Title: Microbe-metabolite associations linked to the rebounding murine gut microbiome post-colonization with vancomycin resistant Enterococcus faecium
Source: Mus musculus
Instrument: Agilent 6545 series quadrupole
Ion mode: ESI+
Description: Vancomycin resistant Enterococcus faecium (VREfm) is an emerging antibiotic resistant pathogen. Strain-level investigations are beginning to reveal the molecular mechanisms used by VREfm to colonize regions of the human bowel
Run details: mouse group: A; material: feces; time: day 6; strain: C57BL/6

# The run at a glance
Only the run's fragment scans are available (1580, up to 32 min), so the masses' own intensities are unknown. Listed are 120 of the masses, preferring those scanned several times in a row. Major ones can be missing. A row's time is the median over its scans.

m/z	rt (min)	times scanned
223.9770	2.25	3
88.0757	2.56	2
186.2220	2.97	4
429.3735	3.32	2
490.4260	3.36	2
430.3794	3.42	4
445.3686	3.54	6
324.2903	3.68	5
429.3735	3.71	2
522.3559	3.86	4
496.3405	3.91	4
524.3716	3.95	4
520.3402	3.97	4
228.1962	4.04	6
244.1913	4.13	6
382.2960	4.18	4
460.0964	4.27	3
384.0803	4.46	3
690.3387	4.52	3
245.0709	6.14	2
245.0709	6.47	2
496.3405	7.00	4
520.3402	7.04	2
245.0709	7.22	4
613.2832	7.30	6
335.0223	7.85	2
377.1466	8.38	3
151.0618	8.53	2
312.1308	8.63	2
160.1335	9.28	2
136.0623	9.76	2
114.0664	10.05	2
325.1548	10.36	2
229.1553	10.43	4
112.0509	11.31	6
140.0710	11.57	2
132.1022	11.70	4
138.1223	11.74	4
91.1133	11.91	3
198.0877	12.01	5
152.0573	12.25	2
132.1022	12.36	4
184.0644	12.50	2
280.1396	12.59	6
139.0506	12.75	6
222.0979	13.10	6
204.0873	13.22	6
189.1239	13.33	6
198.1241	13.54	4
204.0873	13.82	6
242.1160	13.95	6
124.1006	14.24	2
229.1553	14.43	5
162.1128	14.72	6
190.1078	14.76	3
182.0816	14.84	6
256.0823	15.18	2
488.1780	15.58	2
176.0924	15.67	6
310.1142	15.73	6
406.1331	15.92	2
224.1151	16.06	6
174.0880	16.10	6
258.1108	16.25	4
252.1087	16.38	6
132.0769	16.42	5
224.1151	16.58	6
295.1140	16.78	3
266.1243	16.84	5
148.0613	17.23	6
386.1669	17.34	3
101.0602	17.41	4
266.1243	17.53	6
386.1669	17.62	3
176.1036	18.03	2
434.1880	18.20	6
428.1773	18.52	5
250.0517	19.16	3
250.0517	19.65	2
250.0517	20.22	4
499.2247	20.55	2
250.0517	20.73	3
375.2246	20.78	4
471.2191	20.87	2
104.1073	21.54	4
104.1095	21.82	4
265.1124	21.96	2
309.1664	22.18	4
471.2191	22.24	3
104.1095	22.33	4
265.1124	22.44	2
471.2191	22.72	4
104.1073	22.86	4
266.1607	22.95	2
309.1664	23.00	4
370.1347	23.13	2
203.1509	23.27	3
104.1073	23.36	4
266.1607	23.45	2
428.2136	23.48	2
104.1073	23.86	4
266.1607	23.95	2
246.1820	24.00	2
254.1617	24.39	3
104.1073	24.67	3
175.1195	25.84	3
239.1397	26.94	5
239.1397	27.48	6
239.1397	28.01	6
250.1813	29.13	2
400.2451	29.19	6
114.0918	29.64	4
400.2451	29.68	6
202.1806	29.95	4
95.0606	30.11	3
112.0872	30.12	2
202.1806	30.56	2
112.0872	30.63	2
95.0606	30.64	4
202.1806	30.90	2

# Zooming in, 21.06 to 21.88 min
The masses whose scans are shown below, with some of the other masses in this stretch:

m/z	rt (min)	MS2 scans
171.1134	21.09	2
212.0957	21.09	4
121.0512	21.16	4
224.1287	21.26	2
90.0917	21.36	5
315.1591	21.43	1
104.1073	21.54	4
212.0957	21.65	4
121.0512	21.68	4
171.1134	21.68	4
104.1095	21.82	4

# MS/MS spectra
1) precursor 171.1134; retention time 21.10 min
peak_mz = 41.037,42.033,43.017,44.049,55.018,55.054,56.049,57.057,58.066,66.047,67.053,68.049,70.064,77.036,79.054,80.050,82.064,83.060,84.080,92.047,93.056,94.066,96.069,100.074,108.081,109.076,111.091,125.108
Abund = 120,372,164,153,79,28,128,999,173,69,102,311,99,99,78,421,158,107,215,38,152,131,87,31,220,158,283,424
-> The ion is C8H15N2O2+. (p = 0.99).
Peaks: m/z 42.033 C2H4N+ (loss of C6H11NO2) | m/z 43.017 C2H3O+ (loss of C6H12N2O) | m/z 44.049 C2H6N+ (loss of C6H9NO2) | m/z 55.018 C3H3O+ (loss of C5H12N2O) | m/z 56.049 C3H6N+ (loss of C5H9NO2) | m/z 68.049 C4H6N+ (loss of C4H9NO2) | m/z 70.064 C4H8N+ (loss of C4H7NO2) | m/z 79.054 C6H7+ (loss of C2H8N2O2) | m/z 80.050 C5H6N+ (loss of C3H9NO2) | m/z 83.060 C4H7N2+ (loss of C4H8O2) | m/z 84.080 C5H10N+ (loss of C3H5NO2) | m/z 93.056 C6H7N+• | m/z 94.066 C6H8N+ (loss of C2H7NO2) | m/z 108.081 C7H10N+ (loss of CH5NO2) | m/z 109.076 C6H9N2+ (loss of C2H6O2) | m/z 111.091 C6H11N2+ (loss of C2H4O2) | m/z 125.108 C7H13N2+ (loss of CH2O2)

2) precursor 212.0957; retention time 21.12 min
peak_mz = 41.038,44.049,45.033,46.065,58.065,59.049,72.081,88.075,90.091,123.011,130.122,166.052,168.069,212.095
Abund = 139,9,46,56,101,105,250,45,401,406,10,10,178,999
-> The ion is C7H18NO4S+. (p = 1.00). Class: Organic sulfonic acids and derivatives.
Peaks: m/z 41.038 C3H5+ | m/z 45.033 C2H5O+ (loss of C5H13NO3S) | m/z 46.065 C2H8N+ (loss of C5H10O4S) | m/z 58.065 C3H8N+ (loss of C4H10O4S) | m/z 59.049 C3H7O+ (loss of C4H11NO3S) | m/z 72.081 C4H10N+ (loss of C3H8O4S) | m/z 88.075 C4H10NO+ (loss of C3H8O3S) | m/z 90.091 C4H12NO+ (loss of C3H6O3S) | m/z 123.011 C3H7O3S+ (loss of C4H11NO) | m/z 168.069 C5H14NO3S+ (loss of C2H4O) | m/z 212.095 precursor

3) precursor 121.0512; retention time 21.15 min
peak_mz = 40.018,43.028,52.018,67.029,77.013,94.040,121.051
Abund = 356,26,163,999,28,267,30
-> Level 2: Purine | C5H4N4 | [M+H]+ | c12cncnc1[nH]cn2. Class: Imidazopyrimidines.
Peaks: m/z 40.018 C2H2N+ (loss of C3H3N3) | m/z 52.018 C3H2N+ (loss of C2H3N3) | m/z 67.029 C3H3N2+ (loss of C2H2N2) | m/z 94.040 C4H4N3+ (loss of HCN) | m/z 121.051 precursor

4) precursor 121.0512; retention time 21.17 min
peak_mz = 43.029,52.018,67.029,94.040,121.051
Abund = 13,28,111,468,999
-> Level 2: Purine | C5H4N4 | [M+H]+ | c1ncc2nc[nH]c2n1 Regioisomers cannot be ruled out by MS2. Belongs to Organoheterocyclic compounds / Imidazopyrimidines.
Peaks: m/z 52.018 C3H2N+ (loss of C2H3N3) | m/z 67.029 C3H3N2+ (loss of C2H2N2) | m/z 94.040 C4H4N3+ (loss of HCN) | m/z 121.051 precursor

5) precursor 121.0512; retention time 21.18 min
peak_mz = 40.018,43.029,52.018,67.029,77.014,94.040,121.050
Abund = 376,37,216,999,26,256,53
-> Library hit: Purine; C5H4N4; [M+H]+; c1ncc2nc[nH]c2n1. Belongs to Imidazopyrimidines.
Peaks: m/z 40.018 C2H2N+ (loss of C3H3N3) | m/z 52.018 C3H2N+ (loss of C2H3N3) | m/z 67.029 C3H3N2+ (loss of C2H2N2) | m/z 94.040 C4H4N3+ (loss of HCN) | m/z 121.050 precursor

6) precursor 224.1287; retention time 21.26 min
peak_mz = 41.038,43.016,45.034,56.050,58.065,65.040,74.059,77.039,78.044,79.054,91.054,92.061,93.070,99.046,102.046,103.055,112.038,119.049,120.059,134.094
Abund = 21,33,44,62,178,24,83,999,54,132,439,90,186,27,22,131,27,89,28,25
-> The ion is C12H18NO3+. (p = 1.00).
Peaks: m/z 45.034 C2H5O+ (loss of C10H13NO2) | m/z 56.050 C3H6N+ (loss of C9H12O3) | m/z 58.065 C3H8N+ (loss of C9H10O3) | m/z 77.039 C6H5+ (loss of C6H13NO3) | m/z 79.054 C6H7+ (loss of C6H11NO3) | m/z 91.054 C7H7+ (loss of C5H11NO3) | m/z 93.070 C7H9+ (loss of C5H9NO3) | m/z 103.055 C8H7+ (loss of C4H11NO3) | m/z 119.049 C8H7O+ (loss of C4H11NO2)

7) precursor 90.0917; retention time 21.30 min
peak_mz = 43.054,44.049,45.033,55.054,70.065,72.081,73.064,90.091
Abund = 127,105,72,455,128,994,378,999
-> Likely formula C4H11NO ([M+H]+, ion C4H12NO+). (p = 1.00). Class: Organonitrogen compounds.
Candidates for C4H11NO [M+H]+, with the chance of each: Dimethylethanolamine, CN(C)CCO, p=0.40 | 4-Amino-1-butanol, NCCCCO, p=0.09 | 3-aminobutan-2-ol, CC(N)C(C)O, p=0.04 | other, p=0.47
Peaks: m/z 43.054 C3H7+ (loss of CH5NO) | m/z 44.049 C2H6N+ (loss of C2H6O) | m/z 45.033 C2H5O+ (loss of C2H7N) | m/z 55.054 C4H7+ (loss of H2O + NH3) | m/z 72.081 C4H10N+ (loss of H2O) | m/z 73.064 C4H9O+ (loss of NH3) | m/z 90.091 precursor

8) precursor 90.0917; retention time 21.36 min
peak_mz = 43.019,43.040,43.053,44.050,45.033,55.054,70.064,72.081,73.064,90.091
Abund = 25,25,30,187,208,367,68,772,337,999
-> Likely formula C4H11NO ([M+H]+, ion C4H12NO+). (p = 1.00). Class: Organonitrogen compounds.
Candidates for C4H11NO [M+H]+, with the chance of each: Dimethylethanolamine, CN(C)CCO, p=0.40 | 4-Amino-1-butanol, NCCCCO, p=0.09 | 3-aminobutan-2-ol, CC(N)C(C)O, p=0.04 | other, p=0.47
Peaks: m/z 44.050 C2H6N+ (loss of C2H6O) | m/z 45.033 C2H5O+ (loss of C2H7N) | m/z 55.054 C4H7+ (loss of H2O + NH3) | m/z 72.081 C4H10N+ (loss of H2O) | m/z 73.064 C4H9O+ (loss of NH3) | m/z 90.091 precursor

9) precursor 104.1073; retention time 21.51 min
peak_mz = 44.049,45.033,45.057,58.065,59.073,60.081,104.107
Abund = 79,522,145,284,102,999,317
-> Level 2: Choline | C5H14NO | [M]+ | C[N+](C)(C)CCO. (Organic nitrogen compounds > Organonitrogen compounds).
Peaks: m/z 44.049 C2H6N+ (loss of C3H8O) | m/z 45.033 C2H5O+ (loss of C3H9N) | m/z 58.065 C3H8N+ dimethyliminium | m/z 60.081 C3H10N+ protonated trimethylamine | m/z 104.107 precursor

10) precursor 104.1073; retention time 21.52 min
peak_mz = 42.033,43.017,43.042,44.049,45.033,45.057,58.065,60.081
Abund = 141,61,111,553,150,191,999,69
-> C5H14NO, seen as [M]+. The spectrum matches Choline, OCC[N+](C)(C)C (MSI level 2). Class: Organonitrogen compounds.
Peaks: m/z 42.033 C2H4N+ | m/z 43.017 C2H3O+ | m/z 44.049 C2H6N+ (loss of C3H8O) | m/z 45.033 C2H5O+ (loss of C3H9N) | m/z 58.065 C3H8N+ dimethyliminium | m/z 60.081 C3H10N+ protonated trimethylamine

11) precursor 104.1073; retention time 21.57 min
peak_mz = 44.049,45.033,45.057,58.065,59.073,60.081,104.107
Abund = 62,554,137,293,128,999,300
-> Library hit: Choline; C5H14NO; [M]+; C[N+](C)(C)CCO. Class: Organonitrogen compounds.
Peaks: m/z 44.049 C2H6N+ (loss of C3H8O) | m/z 45.033 C2H5O+ (loss of C3H9N) | m/z 58.065 C3H8N+ dimethyliminium | m/z 60.081 C3H10N+ protonated trimethylamine | m/z 104.107 precursor

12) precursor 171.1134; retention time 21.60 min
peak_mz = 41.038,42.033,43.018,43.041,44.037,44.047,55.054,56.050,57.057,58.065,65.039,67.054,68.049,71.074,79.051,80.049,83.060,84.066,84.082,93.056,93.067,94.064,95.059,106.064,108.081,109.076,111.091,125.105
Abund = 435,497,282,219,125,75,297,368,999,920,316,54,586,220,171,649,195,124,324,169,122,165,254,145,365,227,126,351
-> The ion is C8H15N2O2+. (p = 0.99).
Peaks: m/z 41.038 C3H5+ (loss of C5H10N2O2) | m/z 42.033 C2H4N+ (loss of C6H11NO2) | m/z 43.018 C2H3O+ (loss of C6H12N2O) | m/z 55.054 C4H7+ (loss of C4H8N2O2) | m/z 56.050 C3H6N+ (loss of C5H9NO2) | m/z 58.065 C3H8N+ (loss of C5H7NO2) | m/z 65.039 C5H5+ (loss of C3H10N2O2) | m/z 67.054 C5H7+ (loss of C3H8N2O2) | m/z 68.049 C4H6N+ (loss of C4H9NO2) | m/z 80.049 C5H6N+ (loss of C3H9NO2) | m/z 83.060 C4H7N2+ (loss of C4H8O2) | m/z 84.082 C5H10N+ (loss of C3H5NO2) | m/z 94.064 C6H8N+ (loss of C2H7NO2) | m/z 106.064 C7H8N+ | m/z 108.081 C7H10N+ (loss of CH5NO2) | m/z 109.076 C6H9N2+ (loss of C2H6O2) | m/z 111.091 C6H11N2+ (loss of C2H4O2)

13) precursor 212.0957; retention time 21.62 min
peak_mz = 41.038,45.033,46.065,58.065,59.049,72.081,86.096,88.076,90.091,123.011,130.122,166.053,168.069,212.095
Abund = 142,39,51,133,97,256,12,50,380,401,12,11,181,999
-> The ion is C7H18NO4S+. (p = 1.00). Class: Organic sulfonic acids and derivatives.
Peaks: m/z 41.038 C3H5+ | m/z 45.033 C2H5O+ (loss of C5H13NO3S) | m/z 46.065 C2H8N+ (loss of C5H10O4S) | m/z 58.065 C3H8N+ (loss of C4H10O4S) | m/z 59.049 C3H7O+ (loss of C4H11NO3S) | m/z 72.081 C4H10N+ (loss of C3H8O4S) | m/z 88.076 C4H10NO+ (loss of C3H8O3S) | m/z 90.091 C4H12NO+ (loss of C3H6O3S) | m/z 123.011 C3H7O3S+ (loss of C4H11NO) | m/z 168.069 C5H14NO3S+ (loss of C2H4O) | m/z 212.095 precursor

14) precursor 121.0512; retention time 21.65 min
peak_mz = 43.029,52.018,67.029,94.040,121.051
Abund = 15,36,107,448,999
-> [M+H]+ of Purine (C5H4N4); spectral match. c1ncc2nc[nH]c2n1. Class: Imidazopyrimidines.
Peaks: m/z 52.018 C3H2N+ (loss of C2H3N3) | m/z 67.029 C3H3N2+ (loss of C2H2N2) | m/z 94.040 C4H4N3+ (loss of HCN) | m/z 121.051 precursor

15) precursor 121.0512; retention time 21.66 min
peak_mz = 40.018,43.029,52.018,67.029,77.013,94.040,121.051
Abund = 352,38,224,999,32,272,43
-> Putatively Purine (C5H4N4, [M+H]+): c1ncc2nc[nH]c2n1. Compound class: Organoheterocyclic compounds / Imidazopyrimidines.
Peaks: m/z 40.018 C2H2N+ (loss of C3H3N3) | m/z 52.018 C3H2N+ (loss of C2H3N3) | m/z 67.029 C3H3N2+ (loss of C2H2N2) | m/z 94.040 C4H4N3+ (loss of HCN) | m/z 121.051 precursor

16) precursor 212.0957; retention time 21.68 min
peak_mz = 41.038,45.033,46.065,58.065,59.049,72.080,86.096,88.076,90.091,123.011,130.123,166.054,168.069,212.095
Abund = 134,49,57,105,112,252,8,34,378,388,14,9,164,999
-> The ion is C7H18NO4S+. (p = 1.00). Class: Organic sulfonic acids and derivatives.
Peaks: m/z 41.038 C3H5+ | m/z 45.033 C2H5O+ (loss of C5H13NO3S) | m/z 46.065 C2H8N+ (loss of C5H10O4S) | m/z 58.065 C3H8N+ (loss of C4H10O4S) | m/z 59.049 C3H7O+ (loss of C4H11NO3S) | m/z 72.080 C4H10N+ (loss of C3H8O4S) | m/z 88.076 C4H10NO+ (loss of C3H8O3S) | m/z 90.091 C4H12NO+ (loss of C3H6O3S) | m/z 123.011 C3H7O3S+ (loss of C4H11NO) | m/z 168.069 C5H14NO3S+ (loss of C2H4O) | m/z 212.095 precursor

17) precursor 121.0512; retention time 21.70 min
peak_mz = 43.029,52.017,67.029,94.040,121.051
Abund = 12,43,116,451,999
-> C5H4N4, seen as [M+H]+. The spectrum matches Purine, [nH]1cnc2cncnc12 (MSI level 2). Compound class: Organoheterocyclic compounds > Imidazopyrimidines.
Peaks: m/z 52.017 C3H2N+ (loss of C2H3N3) | m/z 67.029 C3H3N2+ (loss of C2H2N2) | m/z 94.040 C4H4N3+ (loss of HCN) | m/z 121.051 precursor

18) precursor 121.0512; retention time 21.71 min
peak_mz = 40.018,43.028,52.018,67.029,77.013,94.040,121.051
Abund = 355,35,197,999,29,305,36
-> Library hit: Purine; C5H4N4; [M+H]+; c1ncc2nc[nH]c2n1. Class: Organoheterocyclic compounds > Imidazopyrimidines.
Peaks: m/z 40.018 C2H2N+ (loss of C3H3N3) | m/z 52.018 C3H2N+ (loss of C2H3N3) | m/z 67.029 C3H3N2+ (loss of C2H2N2) | m/z 94.040 C4H4N3+ (loss of HCN) | m/z 121.051 precursor

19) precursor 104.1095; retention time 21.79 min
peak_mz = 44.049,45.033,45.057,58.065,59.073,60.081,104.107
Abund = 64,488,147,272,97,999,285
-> The ion is C5H14NO+. (p = 0.92). Class: Organonitrogen compounds.
Peaks: m/z 44.049 C2H6N+ (loss of C3H8O) | m/z 45.033 C2H5O+ (loss of C3H9N) | m/z 58.065 C3H8N+ (loss of C2H6O) | m/z 60.081 C3H10N+ (loss of C2H4O) | m/z 104.107 precursor

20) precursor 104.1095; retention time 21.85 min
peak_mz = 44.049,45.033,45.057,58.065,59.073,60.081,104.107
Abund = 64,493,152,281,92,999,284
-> The ion is C5H14NO+. (p = 0.92). Class: Organonitrogen compounds.
Peaks: m/z 44.049 C2H6N+ (loss of C3H8O) | m/z 45.033 C2H5O+ (loss of C3H9N) | m/z 58.065 C3H8N+ (loss of C2H6O) | m/z 60.081 C3H10N+ (loss of C2H4O) | m/z 104.107 precursor

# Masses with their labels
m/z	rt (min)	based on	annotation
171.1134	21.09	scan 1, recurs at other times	C8H15N2O2+ (perhaps background, or a peak's tail)
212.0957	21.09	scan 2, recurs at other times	C7H18NO4S+ (perhaps background, or a peak's tail)
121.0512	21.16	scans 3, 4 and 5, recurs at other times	putatively Purine, C5H4N4 [M+H]+ (perhaps background, or a peak's tail)
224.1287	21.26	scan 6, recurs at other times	C12H18NO3+ (perhaps background, or a peak's tail)
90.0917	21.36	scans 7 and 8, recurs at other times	probably C4H11NO [M+H]+ (perhaps background, or a peak's tail)
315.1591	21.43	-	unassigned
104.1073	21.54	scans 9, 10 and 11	putatively Choline, C5H14NO [M]+
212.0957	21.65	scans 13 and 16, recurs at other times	C7H18NO4S+ (perhaps background, or a peak's tail)
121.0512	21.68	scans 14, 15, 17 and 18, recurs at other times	putatively Purine, C5H4N4 [M+H]+ (perhaps background, or a peak's tail)
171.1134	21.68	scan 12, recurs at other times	C8H15N2O2+ (perhaps background, or a peak's tail)
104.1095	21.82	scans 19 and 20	C5H14NO+